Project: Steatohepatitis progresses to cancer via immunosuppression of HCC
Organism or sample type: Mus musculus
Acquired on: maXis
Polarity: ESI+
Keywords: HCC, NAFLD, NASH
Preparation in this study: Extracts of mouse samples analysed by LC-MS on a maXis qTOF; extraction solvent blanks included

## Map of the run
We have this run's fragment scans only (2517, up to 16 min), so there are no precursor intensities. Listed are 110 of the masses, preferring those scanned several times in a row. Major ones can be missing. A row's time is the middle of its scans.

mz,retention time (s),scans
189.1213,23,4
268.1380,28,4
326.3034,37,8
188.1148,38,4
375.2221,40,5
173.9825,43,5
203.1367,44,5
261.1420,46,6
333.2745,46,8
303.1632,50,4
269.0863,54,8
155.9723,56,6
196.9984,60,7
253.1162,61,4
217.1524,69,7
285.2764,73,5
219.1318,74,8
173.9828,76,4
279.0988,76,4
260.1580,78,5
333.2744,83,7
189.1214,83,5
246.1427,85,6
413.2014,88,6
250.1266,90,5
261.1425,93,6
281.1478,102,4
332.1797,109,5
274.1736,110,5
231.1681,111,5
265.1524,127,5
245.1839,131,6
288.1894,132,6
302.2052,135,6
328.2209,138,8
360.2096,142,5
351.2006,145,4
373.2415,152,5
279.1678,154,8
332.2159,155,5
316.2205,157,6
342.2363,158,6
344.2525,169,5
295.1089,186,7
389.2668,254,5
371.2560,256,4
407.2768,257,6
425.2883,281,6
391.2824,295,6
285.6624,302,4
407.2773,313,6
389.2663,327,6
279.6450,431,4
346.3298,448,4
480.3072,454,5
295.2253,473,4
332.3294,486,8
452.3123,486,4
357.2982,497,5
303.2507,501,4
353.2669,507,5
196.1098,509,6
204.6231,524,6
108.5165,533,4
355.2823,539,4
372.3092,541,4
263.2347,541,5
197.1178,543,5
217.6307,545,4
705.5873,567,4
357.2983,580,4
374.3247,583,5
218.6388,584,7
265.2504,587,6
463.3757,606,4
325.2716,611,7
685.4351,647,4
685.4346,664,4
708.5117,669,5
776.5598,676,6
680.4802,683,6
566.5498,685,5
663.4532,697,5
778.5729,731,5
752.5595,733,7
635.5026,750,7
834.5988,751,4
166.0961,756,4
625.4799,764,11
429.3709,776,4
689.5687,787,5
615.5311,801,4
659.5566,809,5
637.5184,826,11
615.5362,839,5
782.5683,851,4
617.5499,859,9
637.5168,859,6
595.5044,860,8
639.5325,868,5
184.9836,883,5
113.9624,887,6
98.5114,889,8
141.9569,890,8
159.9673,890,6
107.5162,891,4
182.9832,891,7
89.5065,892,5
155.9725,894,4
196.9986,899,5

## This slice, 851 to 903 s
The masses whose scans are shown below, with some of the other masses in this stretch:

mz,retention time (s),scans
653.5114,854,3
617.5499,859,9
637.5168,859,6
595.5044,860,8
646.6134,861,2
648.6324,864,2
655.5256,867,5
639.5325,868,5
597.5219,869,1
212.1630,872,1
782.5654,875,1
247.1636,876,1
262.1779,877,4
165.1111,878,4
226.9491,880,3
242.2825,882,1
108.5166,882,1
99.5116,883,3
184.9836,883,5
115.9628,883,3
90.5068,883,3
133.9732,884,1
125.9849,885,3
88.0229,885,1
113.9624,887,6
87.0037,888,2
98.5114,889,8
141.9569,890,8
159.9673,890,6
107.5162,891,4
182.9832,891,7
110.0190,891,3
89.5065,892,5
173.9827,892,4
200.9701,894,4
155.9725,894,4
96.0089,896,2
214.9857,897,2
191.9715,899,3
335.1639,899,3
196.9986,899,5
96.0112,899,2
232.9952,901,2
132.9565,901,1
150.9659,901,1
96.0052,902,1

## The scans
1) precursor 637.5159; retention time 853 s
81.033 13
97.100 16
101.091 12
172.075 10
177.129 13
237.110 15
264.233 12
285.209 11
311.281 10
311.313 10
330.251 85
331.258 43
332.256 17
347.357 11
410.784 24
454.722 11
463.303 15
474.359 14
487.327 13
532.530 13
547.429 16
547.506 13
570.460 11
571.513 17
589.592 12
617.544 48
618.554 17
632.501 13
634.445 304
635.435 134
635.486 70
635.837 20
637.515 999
Ion formula probably C40H70NaO4+. This ion alone may not settle the call.

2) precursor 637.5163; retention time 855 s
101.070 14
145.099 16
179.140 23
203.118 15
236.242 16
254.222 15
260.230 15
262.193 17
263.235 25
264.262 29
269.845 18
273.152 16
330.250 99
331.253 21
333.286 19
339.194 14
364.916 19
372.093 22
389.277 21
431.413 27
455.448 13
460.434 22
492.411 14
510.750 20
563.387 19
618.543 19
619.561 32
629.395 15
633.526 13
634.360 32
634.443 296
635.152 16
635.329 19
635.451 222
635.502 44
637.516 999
Ion formula probably C40H70NaO4+. This ion alone may not settle the call.

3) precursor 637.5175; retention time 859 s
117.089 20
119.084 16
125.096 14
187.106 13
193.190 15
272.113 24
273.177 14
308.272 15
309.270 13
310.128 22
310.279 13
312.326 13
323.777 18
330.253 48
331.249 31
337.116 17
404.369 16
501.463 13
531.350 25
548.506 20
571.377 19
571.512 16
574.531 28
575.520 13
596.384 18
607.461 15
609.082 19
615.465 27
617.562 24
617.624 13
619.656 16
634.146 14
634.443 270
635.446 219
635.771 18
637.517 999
Ion formula probably C40H70NaO4+. This ion alone may not settle the call.

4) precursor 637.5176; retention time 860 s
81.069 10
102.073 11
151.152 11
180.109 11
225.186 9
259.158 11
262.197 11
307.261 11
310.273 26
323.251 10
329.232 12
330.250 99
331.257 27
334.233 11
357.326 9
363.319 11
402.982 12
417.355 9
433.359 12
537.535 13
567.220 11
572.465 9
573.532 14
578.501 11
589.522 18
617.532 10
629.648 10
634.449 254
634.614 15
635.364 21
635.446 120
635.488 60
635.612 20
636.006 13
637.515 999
Ion formula probably C40H70NaO4+. This ion alone may not settle the call.

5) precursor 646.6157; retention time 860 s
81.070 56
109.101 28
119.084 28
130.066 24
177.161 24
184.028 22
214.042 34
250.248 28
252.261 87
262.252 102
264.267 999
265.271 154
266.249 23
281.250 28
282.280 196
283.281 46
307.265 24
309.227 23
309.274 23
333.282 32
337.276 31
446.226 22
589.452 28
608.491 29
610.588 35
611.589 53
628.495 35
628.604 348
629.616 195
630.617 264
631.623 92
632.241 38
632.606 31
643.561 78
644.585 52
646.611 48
A weak lead: Cer 42:3;O2, C42H79NO3, [M+H]+. A better scan would help confirm this.
Peak assignments: m/z 646.611 C42H80NO3+ (precursor); m/z 282.280 C18H36NO+; m/z 264.267 C18H34N+; m/z 262.252 C18H32N+; m/z 81.070 C6H9+

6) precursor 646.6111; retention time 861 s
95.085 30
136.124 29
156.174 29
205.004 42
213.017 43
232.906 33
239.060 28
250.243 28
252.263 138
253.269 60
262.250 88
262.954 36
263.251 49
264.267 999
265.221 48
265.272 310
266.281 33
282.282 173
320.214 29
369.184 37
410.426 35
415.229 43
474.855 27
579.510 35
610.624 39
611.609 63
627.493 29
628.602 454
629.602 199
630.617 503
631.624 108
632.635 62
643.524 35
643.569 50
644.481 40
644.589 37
Likely formula C42H79NO3 ([M+H]+, ion C42H80NO3+). Class: Sphingolipids.
Peak assignments: m/z 628.602 C42H78NO2+; m/z 264.267 C18H34N+; m/z 262.250 C18H32N+

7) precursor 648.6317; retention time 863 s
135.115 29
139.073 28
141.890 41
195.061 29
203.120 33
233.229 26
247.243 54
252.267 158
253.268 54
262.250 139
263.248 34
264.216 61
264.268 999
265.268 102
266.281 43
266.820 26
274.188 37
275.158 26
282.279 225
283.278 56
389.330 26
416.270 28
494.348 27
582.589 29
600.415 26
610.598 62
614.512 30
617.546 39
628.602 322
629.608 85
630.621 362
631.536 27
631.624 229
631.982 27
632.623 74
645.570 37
Likely formula C42H81NO3 ([M+H]+, ion C42H82NO3+). Class: Sphingolipids.
Peak assignments: m/z 282.279 C18H36NO+; m/z 266.281 C18H36N+; m/z 264.268 C18H34N+; m/z 262.250 C18H32N+; m/z 252.267 C17H34N+

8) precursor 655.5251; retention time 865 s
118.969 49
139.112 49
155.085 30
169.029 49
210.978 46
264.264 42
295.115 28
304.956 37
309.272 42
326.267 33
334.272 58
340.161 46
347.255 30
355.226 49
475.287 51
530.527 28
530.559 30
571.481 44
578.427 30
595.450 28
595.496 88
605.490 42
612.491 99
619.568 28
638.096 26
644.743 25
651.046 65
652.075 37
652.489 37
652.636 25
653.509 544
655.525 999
Ion formula probably C40H72NaO5+. A better scan would help confirm this.

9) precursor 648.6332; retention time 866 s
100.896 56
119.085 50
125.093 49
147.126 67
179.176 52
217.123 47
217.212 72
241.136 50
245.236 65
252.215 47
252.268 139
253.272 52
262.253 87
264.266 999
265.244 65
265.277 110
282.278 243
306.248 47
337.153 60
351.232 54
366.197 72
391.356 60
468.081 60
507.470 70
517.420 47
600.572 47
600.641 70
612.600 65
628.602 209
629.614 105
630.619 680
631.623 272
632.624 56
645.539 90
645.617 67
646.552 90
Likely formula C42H81NO3 ([M+H]+, ion C42H82NO3+). A better scan would help confirm this.
Peak assignments: m/z 630.619 C42H80NO2+; m/z 612.600 C42H78NO+; m/z 600.572 C40H74NO2+; m/z 507.470 C33H63O3+; m/z 391.356 C26H47O2+; m/z 282.278 C18H36NO+; m/z 264.266 C18H34N+; m/z 262.253 C18H32N+; m/z 252.268 C17H34N+; m/z 179.176 C13H23+; m/z 125.093 C8H13O+; m/z 119.085 C9H11+

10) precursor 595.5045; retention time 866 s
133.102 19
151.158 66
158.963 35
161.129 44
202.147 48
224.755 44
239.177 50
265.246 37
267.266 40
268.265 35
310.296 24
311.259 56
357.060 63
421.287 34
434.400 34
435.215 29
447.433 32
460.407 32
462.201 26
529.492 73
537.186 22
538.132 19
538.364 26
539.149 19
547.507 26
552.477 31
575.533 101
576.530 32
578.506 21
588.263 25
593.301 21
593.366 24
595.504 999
Ion formula probably C40H67O3+. This ion alone may not settle the call.

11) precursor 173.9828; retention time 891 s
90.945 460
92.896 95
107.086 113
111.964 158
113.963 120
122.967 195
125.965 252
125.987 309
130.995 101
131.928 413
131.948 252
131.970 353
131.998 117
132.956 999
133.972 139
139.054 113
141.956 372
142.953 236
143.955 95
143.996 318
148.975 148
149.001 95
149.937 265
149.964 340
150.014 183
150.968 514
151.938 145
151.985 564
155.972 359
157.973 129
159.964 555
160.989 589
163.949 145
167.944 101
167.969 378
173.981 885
Reads as inorganic or metal-containing ion. A better scan would help confirm this.

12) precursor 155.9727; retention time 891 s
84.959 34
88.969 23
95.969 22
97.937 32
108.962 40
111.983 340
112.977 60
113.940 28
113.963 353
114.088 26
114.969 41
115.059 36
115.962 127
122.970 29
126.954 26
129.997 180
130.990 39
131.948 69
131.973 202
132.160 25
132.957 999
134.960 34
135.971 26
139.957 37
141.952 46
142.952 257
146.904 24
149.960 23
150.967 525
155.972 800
Reads as inorganic or metal-containing ion.

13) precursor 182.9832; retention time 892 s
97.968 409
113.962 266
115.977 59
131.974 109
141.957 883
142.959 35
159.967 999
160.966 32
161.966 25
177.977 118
Reads as inorganic or metal-containing ion.

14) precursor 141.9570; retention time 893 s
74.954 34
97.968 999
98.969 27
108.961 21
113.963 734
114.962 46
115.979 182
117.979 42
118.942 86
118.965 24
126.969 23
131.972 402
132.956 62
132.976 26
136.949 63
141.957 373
Reads as inorganic or metal-containing ion.

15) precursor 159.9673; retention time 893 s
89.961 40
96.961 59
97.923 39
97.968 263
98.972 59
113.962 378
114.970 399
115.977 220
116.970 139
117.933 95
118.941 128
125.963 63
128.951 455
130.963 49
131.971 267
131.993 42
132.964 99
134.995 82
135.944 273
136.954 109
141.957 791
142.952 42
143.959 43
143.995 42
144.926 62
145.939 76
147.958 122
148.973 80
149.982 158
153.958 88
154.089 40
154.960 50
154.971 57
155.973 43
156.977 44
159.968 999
Reads as inorganic or metal-containing ion.

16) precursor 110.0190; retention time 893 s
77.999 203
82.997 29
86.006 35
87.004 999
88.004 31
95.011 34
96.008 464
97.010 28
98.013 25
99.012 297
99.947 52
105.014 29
Reads as inorganic or metal-containing ion.

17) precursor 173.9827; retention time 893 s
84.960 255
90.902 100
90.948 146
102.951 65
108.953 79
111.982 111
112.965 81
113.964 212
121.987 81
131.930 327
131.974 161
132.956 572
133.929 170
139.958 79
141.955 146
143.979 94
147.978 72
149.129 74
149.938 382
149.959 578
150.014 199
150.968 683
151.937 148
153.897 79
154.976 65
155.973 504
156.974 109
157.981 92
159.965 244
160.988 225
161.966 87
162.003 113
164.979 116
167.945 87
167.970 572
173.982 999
Reads as inorganic or metal-containing ion.

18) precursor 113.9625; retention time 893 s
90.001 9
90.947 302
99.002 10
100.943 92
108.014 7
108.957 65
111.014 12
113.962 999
Likely iron adduct ion: FeC2H4NO+. A better scan would help confirm this.

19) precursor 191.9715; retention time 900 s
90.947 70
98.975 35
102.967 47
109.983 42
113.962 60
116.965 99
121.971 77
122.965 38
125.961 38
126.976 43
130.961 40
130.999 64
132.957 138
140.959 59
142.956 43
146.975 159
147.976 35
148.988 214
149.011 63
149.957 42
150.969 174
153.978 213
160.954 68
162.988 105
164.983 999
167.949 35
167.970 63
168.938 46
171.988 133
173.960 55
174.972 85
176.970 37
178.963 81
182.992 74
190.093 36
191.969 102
Reads as inorganic or metal-containing ion.

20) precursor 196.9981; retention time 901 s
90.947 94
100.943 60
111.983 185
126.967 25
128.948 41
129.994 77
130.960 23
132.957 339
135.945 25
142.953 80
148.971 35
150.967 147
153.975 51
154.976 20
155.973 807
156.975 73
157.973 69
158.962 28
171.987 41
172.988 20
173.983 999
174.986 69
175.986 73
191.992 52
Reads as inorganic or metal-containing ion.

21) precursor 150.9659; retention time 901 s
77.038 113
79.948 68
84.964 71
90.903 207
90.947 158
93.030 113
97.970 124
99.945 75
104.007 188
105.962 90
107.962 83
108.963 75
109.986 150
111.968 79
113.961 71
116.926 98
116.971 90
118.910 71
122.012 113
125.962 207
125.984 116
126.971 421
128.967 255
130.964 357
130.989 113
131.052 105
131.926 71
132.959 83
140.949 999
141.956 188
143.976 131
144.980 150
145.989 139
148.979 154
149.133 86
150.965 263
No formula scored well. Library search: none.

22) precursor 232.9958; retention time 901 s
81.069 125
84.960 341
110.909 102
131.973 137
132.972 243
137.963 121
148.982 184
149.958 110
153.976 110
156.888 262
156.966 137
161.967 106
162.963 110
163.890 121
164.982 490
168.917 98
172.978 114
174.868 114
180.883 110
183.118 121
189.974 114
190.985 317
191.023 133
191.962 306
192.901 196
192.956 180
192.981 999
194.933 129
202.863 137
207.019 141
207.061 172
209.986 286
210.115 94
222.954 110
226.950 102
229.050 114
Losses from the precursor: C2H2O to 190.985. No formula scored well. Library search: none.

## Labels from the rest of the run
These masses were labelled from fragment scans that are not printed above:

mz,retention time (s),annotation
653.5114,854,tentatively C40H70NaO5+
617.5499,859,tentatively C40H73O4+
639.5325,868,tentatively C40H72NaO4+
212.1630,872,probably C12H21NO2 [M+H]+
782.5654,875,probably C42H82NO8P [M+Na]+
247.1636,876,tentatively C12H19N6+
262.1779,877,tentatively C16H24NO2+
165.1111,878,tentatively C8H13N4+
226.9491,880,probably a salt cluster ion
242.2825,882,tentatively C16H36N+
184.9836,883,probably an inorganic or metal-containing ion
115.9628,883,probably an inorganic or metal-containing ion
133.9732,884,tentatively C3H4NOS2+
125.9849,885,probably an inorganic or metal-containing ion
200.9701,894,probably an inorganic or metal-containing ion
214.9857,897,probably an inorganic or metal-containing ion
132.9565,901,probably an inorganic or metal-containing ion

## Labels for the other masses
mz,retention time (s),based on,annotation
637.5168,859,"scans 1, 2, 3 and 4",tentatively C40H70NaO4+
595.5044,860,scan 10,tentatively C40H67O3+
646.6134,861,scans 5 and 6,"tentatively Cer 42:3;O2, C42H79NO3 [M+H]+"
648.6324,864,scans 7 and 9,probably C42H81NO3 [M+H]+
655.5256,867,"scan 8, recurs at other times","tentatively C40H72NaO5+ (perhaps background, or a peak's tail)"
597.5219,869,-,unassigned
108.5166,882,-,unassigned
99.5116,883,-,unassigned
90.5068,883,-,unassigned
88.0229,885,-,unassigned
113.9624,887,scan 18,probably an iron adduct ion
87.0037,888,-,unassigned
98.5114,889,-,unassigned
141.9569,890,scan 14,probably an inorganic or metal-containing ion
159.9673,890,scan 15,probably an inorganic or metal-containing ion
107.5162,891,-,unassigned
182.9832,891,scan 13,probably an inorganic or metal-containing ion
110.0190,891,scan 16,probably an inorganic or metal-containing ion
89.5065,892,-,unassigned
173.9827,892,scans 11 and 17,probably an inorganic or metal-containing ion
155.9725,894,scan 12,probably an inorganic or metal-containing ion
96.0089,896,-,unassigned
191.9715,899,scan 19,probably an inorganic or metal-containing ion
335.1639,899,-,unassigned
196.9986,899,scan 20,probably an inorganic or metal-containing ion
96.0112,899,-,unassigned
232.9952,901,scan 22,unassigned
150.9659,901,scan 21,unassigned
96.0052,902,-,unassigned